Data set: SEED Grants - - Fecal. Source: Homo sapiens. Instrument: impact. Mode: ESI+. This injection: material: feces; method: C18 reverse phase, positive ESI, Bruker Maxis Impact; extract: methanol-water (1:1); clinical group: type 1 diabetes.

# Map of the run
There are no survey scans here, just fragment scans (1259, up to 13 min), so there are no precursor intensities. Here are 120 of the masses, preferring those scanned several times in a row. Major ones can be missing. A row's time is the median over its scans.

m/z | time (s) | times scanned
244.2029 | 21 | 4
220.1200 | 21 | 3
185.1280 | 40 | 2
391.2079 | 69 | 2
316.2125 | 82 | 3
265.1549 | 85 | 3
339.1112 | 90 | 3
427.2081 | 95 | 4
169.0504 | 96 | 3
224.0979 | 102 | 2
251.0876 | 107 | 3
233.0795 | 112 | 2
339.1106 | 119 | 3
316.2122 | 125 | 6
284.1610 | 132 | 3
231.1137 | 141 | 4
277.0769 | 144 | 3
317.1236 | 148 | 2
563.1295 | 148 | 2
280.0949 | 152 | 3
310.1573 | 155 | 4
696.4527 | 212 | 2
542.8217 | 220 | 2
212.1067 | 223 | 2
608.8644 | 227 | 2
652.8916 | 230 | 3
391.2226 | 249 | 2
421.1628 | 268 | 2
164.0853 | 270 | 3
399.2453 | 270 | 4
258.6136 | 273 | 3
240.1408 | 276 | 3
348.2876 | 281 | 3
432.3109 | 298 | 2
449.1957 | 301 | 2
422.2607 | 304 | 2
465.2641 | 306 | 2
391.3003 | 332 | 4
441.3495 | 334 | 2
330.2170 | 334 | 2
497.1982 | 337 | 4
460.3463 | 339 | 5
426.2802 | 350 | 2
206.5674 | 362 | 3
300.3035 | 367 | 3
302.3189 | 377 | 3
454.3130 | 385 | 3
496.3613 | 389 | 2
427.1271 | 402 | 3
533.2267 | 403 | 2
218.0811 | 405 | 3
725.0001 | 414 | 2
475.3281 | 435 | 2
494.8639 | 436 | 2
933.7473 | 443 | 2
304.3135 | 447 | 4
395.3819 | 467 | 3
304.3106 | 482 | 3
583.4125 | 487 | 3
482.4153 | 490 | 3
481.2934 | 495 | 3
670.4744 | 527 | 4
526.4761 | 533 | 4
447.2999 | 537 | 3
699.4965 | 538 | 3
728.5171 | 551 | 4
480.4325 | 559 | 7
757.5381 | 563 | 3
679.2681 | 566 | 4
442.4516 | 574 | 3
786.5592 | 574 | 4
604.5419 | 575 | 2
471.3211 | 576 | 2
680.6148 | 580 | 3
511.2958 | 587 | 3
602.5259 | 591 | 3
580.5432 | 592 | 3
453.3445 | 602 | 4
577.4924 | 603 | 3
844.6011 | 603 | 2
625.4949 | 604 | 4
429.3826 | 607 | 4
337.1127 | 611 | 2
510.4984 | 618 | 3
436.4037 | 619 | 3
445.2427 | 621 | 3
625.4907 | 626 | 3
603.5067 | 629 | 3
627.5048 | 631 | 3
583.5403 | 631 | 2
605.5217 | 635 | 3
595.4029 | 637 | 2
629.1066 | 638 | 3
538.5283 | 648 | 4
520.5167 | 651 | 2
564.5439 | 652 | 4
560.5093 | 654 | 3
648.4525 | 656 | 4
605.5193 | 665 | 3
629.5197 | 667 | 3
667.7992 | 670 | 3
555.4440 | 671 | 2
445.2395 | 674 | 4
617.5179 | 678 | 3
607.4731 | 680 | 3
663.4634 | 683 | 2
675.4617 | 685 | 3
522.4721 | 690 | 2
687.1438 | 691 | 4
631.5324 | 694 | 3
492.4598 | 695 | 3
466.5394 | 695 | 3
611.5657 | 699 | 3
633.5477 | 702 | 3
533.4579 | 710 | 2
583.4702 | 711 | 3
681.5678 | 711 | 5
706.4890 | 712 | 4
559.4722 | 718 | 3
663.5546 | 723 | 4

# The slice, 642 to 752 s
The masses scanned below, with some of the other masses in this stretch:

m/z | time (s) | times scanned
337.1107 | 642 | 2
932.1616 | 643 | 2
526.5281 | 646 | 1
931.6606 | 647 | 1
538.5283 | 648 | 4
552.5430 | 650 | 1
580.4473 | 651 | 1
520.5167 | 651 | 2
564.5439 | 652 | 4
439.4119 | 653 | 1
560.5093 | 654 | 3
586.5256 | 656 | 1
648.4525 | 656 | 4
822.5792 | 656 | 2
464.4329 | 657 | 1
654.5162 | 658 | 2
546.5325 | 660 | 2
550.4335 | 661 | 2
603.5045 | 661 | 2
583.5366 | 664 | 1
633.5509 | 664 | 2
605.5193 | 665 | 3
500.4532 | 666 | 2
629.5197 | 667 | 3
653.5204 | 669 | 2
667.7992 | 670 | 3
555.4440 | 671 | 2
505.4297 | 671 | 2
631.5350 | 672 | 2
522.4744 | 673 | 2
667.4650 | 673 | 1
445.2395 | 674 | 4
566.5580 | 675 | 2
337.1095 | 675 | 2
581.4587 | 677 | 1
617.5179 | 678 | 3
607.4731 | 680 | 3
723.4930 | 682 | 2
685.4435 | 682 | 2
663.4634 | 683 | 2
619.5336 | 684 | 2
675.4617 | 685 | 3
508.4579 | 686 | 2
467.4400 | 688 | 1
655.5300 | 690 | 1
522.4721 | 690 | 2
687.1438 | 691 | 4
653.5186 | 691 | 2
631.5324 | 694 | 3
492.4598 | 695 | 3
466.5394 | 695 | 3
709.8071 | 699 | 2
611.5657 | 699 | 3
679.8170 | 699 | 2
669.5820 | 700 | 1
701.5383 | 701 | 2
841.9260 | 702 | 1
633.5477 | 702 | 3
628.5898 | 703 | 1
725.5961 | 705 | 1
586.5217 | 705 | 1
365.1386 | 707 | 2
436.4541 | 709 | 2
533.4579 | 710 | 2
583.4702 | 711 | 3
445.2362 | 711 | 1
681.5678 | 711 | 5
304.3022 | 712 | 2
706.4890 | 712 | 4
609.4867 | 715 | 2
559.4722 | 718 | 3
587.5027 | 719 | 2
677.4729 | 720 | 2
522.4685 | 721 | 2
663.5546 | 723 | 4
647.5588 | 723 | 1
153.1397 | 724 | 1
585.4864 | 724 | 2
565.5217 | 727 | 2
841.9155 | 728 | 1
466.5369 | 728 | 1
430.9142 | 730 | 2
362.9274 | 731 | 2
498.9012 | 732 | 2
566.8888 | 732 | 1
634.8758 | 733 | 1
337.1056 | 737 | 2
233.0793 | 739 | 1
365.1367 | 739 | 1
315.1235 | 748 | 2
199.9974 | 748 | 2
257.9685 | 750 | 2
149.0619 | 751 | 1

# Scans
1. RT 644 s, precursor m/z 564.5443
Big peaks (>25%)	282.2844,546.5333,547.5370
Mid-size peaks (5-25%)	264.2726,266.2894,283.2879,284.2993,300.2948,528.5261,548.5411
Precursor loses H2O to 546.5333.

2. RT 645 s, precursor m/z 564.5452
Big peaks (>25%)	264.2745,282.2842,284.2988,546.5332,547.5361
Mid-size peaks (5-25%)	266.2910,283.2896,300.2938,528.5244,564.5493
Precursor loses H2O to 546.5332.

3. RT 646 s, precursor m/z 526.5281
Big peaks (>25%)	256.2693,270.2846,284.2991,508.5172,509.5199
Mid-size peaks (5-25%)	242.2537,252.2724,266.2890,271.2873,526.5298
Precursor loses H2O to 508.5172.

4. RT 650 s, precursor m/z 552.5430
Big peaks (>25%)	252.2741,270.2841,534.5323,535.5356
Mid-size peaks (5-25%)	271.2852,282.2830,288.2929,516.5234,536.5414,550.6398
The ion is C35H70NO3+.

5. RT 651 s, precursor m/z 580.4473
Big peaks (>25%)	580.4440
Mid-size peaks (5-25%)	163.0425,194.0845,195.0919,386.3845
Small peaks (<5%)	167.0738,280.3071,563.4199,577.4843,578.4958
Candidate ion formulas, none certain: C36H58N3O3+ 0.38. Precursor loses NH3 to 563.4199.

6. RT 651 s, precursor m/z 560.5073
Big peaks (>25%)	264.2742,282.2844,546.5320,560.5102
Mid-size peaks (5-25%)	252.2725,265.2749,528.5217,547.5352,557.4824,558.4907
Ion formula probably C36H66NO3+. Much of the strong signal is not assigned to this ion.

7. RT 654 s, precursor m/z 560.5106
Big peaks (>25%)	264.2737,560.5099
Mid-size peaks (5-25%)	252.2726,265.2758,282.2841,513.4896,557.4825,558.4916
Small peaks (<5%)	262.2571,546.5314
Ion formula probably C36H66NO3+. This scan alone may not settle the call. Much of the strong signal is not assigned to this ion.

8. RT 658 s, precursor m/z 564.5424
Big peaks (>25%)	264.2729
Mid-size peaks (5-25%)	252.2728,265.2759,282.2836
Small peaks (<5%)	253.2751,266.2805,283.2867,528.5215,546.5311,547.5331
Ion formula probably C36H70NO3+. This scan alone may not settle the call. Much of the strong signal is not assigned to this ion.

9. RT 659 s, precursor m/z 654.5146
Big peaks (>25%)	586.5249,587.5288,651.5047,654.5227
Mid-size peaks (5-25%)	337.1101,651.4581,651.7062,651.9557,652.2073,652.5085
Likely inorganic or metal-containing ion.

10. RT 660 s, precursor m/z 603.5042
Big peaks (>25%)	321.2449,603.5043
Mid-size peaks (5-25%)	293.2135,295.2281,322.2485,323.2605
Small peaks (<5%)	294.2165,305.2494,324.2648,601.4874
Candidate ion formulas, none certain: C38H67O5+ 0.12.

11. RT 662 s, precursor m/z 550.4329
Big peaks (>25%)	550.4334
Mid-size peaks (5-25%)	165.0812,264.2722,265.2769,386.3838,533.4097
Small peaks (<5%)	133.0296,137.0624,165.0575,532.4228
Precursor loses NH3 to 533.4097, H2O to 532.4228.

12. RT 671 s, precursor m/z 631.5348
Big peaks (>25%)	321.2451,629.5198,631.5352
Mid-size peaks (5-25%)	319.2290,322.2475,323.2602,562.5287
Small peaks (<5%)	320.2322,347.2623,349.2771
Candidate ion formulas, none certain: C40H71O5+ 0.14.

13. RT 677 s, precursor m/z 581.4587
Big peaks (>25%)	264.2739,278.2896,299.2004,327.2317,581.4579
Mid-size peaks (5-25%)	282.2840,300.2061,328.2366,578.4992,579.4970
Ion formula probably C36H62NaO4+.
Chance of each structure for C36H62O4 [M+Na]+: CCCCCC=CCC=CCC=CCC=CCCCC(=O)OC(CCCCCCCCCCCCC)CC(=O)O, p=8%; CCCCCC=CCC=CCC=CCC=CCCCC(=O)OC(CCCCCCCCCCCCCC)C(=O)O, p=7%; CCCCCC=CCC=CCC=CCC=CCCCC(=O)OC(CCCCCCCC)CCCCCCC(=O)O, p=6%; CCCCCC=CCC=CCC=CCC=CCCCC(=O)OC(CCCCCCCCC)CCCCCC(=O)O, p=5%; CCCCCC=CCC=CCC=CCC=CCCCC(=O)OC(CCCCC)CCCCCCCCCC(=O)O, p=5%; other, p=69%

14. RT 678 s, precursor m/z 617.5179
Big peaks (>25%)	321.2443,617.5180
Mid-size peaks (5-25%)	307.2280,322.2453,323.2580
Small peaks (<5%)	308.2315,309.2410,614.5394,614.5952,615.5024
Likely formula C37H70O5 ([M+Na]+, ion C37H70NaO5+).

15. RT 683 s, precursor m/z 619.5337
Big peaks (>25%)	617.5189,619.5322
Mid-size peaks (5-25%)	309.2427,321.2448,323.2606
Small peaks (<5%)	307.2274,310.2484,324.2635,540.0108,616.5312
Ion formula probably C37H72NaO5+.
Annotated peaks: 619.5322: precursor; 323.2606: C20H35O3+; 321.2448: C20H33O3+

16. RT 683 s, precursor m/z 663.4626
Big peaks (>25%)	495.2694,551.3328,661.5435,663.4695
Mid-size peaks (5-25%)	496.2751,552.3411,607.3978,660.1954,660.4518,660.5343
Ion formula probably C42H64O4P+. This scan alone may not settle the call.

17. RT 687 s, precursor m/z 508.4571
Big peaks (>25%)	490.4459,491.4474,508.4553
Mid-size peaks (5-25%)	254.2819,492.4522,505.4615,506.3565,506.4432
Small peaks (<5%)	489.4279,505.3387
Candidate ion formulas, none certain: C35H58NO+ 0.57. Top candidate: [M+H]+ of C35H57NO. Under C35H58NO+: assigned ions: 490.4459 C35H56N+, 254.2819 C17H36N+. Precursor loses H2O to 490.4459.

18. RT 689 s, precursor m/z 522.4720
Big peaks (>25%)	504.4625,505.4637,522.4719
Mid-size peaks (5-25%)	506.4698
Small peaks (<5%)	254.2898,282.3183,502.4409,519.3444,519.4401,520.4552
Candidate ion formulas, none certain: C36H60NO+ 0.65; C33H64NOS+ 0.10. Top candidate: [M+H]+ of C36H59NO. Precursor loses H2O to 504.4625.

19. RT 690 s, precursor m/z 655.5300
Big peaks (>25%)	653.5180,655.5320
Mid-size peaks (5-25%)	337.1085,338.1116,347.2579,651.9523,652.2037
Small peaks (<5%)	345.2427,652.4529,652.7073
Candidate ion formulas, none certain: C42H71O5+ 0.36.

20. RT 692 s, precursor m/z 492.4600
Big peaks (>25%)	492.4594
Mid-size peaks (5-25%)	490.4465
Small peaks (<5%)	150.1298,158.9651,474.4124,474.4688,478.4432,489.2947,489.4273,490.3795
Candidate ion formulas, none certain: C35H58N+ 0.30. Fragments with one fitting formula: 150.1298 C10H16N+.

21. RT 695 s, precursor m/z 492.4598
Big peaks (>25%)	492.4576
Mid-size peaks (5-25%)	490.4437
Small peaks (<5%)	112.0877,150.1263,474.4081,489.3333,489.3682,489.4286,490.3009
Candidate ion formulas, none certain: C35H58N+ 0.55. Top candidate: [M+H]+ of C35H57N.

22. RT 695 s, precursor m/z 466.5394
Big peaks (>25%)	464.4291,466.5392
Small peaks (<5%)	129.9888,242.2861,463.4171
Likely inorganic or metal-containing ion. This scan alone may not settle the call.

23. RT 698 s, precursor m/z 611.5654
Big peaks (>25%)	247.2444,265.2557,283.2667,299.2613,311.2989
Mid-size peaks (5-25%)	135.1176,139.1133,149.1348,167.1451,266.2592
Ion formula probably C38H75O5+.
Annotated peaks: 299.2613: C18H35O3+; 283.2667: C18H35O2+; 265.2557: C18H33O+; 247.2444: C18H31+; 167.1451: C11H19O+; 139.1133: C9H15O+; 135.1176: C10H15+

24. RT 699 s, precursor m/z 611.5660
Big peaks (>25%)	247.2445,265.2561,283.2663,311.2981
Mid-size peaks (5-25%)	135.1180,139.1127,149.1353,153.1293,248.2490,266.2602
Ion formula probably C38H75O5+.
Annotated peaks: 311.2981: C20H39O2+; 283.2663: C18H35O2+; 265.2561: C18H33O+; 247.2445: C18H31+; 153.1293: C10H17O+; 139.1127: C9H15O+; 135.1180: C10H15+

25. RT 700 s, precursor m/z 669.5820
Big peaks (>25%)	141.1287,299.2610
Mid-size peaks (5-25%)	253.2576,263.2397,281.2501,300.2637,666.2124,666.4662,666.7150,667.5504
Candidate ion formulas, none certain: C44H77O4+ 0.17.

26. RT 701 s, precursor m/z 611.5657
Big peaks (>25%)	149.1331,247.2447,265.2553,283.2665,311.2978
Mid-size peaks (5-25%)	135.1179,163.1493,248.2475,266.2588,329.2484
Ion formula probably C38H75O5+.
Annotated peaks: 311.2978: C20H39O2+; 283.2665: C18H35O2+; 265.2553: C18H33O+; 247.2447: C18H31+; 163.1493: C12H19+; 149.1331: C11H17+; 135.1179: C10H15+

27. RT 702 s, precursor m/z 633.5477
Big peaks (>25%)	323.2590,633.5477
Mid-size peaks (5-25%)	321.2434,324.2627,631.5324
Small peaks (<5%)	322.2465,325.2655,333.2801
Likely inorganic or metal-containing ion. This scan alone may not settle the call.

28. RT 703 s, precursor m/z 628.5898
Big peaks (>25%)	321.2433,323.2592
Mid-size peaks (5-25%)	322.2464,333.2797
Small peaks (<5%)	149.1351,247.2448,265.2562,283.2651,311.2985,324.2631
Candidate ion formulas, none certain: C38H78NO5+ 0.83. Top candidate: [M+NH4]+ of C38H74O5. Under C38H78NO5+: peaks explained: 333.2797 C22H37O2+, 323.2592 C20H35O3+, 321.2433 C20H33O3+, 265.2562 C18H33O+.

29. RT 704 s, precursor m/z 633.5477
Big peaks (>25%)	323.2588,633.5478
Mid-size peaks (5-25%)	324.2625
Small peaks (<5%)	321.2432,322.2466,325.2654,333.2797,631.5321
Likely inorganic or metal-containing ion. This scan alone may not settle the call.

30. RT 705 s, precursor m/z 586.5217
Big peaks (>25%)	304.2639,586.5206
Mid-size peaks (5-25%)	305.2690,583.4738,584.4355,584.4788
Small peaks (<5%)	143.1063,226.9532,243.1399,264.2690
Likely the lipid Cer 38:5;O2 (C38H67NO3, [M+H]+).

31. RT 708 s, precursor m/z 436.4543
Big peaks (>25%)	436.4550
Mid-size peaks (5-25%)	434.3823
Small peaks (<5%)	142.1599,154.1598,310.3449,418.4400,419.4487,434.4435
Fragments with one fitting formula: 154.1598 C10H20N+, 142.1599 C9H20N+.

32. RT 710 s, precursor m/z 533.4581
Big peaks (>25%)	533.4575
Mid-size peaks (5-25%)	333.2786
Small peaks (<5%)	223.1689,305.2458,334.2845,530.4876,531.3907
Candidate ion formulas, none certain: C34H61O4+ 0.50.

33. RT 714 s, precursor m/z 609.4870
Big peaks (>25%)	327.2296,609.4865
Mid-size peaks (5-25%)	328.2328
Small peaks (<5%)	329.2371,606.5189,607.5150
Candidate ion formulas, none certain: C33H70O7P+ 0.17.

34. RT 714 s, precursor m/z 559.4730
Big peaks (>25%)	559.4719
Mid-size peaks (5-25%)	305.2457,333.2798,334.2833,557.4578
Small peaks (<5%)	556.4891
Ion formula probably C34H64NaO4+.
Chance of each structure for C34H64O4 [M+Na]+: 12-[(Z)-tetradec-9-enoyl]oxyicosanoic acid, CCCCC=CCCCCCCCC(=O)OC(CCCCCCCC)CCCCCCCCCCC(=O)O, p=5%; 8-[(Z)-tetradec-9-enoyl]oxyicosanoic acid, CCCCC=CCCCCCCCC(=O)OC(CCCCCCCCCCCC)CCCCCCC(=O)O, p=4%; 19-[(Z)-tetradec-9-enoyl]oxyicosanoic acid, CCCCC=CCCCCCCCC(=O)OC(C)CCCCCCCCCCCCCCCCCC(=O)O, p=4%; 13-[(Z)-tetradec-9-enoyl]oxyicosanoic acid, CCCCC=CCCCCCCCC(=O)OC(CCCCCCC)CCCCCCCCCCCC(=O)O, p=4%; 8-[(Z)-icos-11-enoyl]oxytetradecanoic acid, CCCCCCCCC=CCCCCCCCCCC(=O)OC(CCCCCC)CCCCCCC(=O)O, p=4%; other, p=79%

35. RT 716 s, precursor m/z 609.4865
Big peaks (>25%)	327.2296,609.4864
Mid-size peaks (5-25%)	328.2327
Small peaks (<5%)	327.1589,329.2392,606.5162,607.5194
Candidate ion formulas, none certain: C33H70O7P+ 0.16.

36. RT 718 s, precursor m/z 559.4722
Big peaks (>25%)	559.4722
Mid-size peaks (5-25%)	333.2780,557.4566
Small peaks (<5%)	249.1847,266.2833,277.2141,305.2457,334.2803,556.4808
Ion formula probably C34H64NaO4+.
Chance of each structure for C34H64O4 [M+Na]+: 12-[(Z)-tetradec-9-enoyl]oxyicosanoic acid, CCCCC=CCCCCCCCC(=O)OC(CCCCCCCC)CCCCCCCCCCC(=O)O, p=5%; 8-[(Z)-tetradec-9-enoyl]oxyicosanoic acid, CCCCC=CCCCCCCCC(=O)OC(CCCCCCCCCCCC)CCCCCCC(=O)O, p=4%; 19-[(Z)-tetradec-9-enoyl]oxyicosanoic acid, CCCCC=CCCCCCCCC(=O)OC(C)CCCCCCCCCCCCCCCCCC(=O)O, p=4%; 13-[(Z)-tetradec-9-enoyl]oxyicosanoic acid, CCCCC=CCCCCCCCC(=O)OC(CCCCCCC)CCCCCCCCCCCC(=O)O, p=4%; 8-[(Z)-icos-11-enoyl]oxytetradecanoic acid, CCCCCCCCC=CCCCCCCCCCC(=O)OC(CCCCCC)CCCCCCC(=O)O, p=4%; other, p=79%

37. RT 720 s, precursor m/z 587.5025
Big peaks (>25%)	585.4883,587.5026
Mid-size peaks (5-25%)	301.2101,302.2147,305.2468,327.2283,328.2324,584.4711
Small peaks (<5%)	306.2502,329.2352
Candidate ion formulas, none certain: C33H67N2O6+ 0.14.

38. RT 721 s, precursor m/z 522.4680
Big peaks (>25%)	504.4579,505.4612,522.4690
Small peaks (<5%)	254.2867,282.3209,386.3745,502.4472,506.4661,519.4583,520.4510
Candidate ion formulas, none certain: C36H60NO+ 0.89. Top candidate: [M+H]+ of C36H59NO. Precursor loses H2O to 504.4579.

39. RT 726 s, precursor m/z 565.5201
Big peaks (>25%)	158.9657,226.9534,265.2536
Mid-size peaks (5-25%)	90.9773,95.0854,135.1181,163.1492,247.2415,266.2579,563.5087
Ion formula probably C36H69O4+. Much of the strong signal is not assigned to this ion.

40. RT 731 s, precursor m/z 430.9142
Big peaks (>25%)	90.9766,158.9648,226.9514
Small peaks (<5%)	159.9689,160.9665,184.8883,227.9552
Likely salt cluster ion.

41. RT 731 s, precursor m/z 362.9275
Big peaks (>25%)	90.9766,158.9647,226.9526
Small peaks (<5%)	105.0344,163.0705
Likely salt cluster ion.

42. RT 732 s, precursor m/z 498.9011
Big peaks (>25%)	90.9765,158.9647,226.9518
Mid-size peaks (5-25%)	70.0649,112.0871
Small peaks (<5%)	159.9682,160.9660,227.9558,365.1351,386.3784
Likely salt cluster ion.

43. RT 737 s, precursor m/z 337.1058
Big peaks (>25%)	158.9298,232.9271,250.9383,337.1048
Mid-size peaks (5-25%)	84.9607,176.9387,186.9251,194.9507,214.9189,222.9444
Ion formula probably C18H18NaO5+. Another ion of the same compound would help confirm this. Much of the strong signal is not assigned to this ion.

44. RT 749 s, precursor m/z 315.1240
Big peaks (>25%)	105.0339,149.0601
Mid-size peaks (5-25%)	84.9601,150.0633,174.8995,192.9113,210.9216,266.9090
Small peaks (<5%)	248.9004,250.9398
Likely Diethylene glycol dibenzoate, O=C(OCCOCCOC(=O)c1ccccc1)c1ccccc1 (C18H18O5, [M+H]+).
Chance of each structure for C18H18O5 [M+H]+: Diethylene glycol dibenzoate, O=C(OCCOCCOC(=O)c1ccccc1)c1ccccc1, p=86%; other, p=14%
Annotated peaks: 149.0601: C9H9O2+ loss of C9H10O3; 105.0339: C7H5O+ benzoyl

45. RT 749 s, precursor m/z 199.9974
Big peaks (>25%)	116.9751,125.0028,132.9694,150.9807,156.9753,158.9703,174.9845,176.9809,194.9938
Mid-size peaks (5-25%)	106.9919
Likely inorganic or metal-containing ion.

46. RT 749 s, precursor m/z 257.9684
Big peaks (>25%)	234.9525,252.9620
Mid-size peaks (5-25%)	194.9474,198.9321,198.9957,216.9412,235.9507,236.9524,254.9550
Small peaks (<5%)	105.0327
Likely inorganic or metal-containing ion.

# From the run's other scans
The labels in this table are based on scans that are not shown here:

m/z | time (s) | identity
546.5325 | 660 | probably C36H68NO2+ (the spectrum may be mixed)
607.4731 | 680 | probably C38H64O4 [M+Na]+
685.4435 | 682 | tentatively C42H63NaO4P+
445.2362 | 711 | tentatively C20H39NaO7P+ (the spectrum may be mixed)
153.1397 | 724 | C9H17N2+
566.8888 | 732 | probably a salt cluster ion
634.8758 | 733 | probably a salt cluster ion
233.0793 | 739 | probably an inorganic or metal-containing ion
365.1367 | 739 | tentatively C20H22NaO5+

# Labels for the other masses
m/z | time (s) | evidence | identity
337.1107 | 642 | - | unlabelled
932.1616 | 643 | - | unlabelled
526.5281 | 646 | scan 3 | unlabelled
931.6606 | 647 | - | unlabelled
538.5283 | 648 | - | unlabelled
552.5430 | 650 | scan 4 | probably C35H70NO3+
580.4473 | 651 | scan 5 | unlabelled
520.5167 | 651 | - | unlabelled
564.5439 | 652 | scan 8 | tentatively C36H70NO3+ (the spectrum may be mixed)
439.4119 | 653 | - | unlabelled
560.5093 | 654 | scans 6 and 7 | tentatively C36H66NO3+ (the spectrum may be mixed)
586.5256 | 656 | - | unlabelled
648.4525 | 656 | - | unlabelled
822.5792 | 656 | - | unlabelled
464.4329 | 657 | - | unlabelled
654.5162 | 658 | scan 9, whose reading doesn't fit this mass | unlabelled
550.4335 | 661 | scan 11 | unlabelled
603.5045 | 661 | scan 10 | unlabelled
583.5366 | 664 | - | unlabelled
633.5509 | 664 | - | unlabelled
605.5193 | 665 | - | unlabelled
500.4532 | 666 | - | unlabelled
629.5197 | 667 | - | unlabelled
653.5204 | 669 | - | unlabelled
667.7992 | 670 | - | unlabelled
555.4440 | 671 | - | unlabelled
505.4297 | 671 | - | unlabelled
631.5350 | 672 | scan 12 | unlabelled
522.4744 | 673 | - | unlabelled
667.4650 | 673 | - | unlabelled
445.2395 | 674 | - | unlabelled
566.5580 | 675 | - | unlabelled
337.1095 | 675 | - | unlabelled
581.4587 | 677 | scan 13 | tentatively C36H62NaO4+
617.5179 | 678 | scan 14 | probably C37H70O5 [M+Na]+
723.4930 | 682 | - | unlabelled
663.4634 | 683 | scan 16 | tentatively C42H64O4P+
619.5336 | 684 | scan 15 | tentatively C37H72NaO5+
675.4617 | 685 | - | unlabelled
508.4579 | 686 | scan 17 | unlabelled
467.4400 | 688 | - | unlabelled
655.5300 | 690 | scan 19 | unlabelled
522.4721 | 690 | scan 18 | unlabelled
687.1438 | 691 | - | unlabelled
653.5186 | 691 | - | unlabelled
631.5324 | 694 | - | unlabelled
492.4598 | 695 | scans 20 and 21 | unlabelled
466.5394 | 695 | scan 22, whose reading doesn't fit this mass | unlabelled
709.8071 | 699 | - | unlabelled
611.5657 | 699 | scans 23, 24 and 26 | tentatively C38H75O5+
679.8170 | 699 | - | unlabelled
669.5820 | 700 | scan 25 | unlabelled
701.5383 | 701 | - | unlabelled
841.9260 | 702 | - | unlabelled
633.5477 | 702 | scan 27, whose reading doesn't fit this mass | unlabelled
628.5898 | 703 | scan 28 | unlabelled
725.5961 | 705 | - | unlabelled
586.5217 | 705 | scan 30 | likely Cer 38:5;O2, C38H67NO3 [M+H]+
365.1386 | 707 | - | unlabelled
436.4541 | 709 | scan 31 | unlabelled
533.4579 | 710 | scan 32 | unlabelled
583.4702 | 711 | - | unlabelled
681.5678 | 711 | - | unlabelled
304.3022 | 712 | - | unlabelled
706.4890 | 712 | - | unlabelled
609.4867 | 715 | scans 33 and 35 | unlabelled
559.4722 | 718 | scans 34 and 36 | tentatively C34H64NaO4+
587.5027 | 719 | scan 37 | unlabelled
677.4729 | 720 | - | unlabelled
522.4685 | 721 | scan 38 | unlabelled
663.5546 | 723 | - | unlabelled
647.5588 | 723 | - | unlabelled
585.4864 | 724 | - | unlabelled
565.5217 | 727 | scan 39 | tentatively C36H69O4+ (the spectrum may be mixed)
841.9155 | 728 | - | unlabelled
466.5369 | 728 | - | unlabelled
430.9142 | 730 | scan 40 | probably a salt cluster ion
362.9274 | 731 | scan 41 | probably a salt cluster ion
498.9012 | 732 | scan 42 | probably a salt cluster ion
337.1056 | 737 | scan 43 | tentatively C18H18NaO5+ (the spectrum may be mixed)
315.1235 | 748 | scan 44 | likely Diethylene glycol dibenzoate, C18H18O5 [M+H]+, usually a lab contaminant
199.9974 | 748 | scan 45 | probably an inorganic or metal-containing ion
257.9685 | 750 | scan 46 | probably an inorganic or metal-containing ion
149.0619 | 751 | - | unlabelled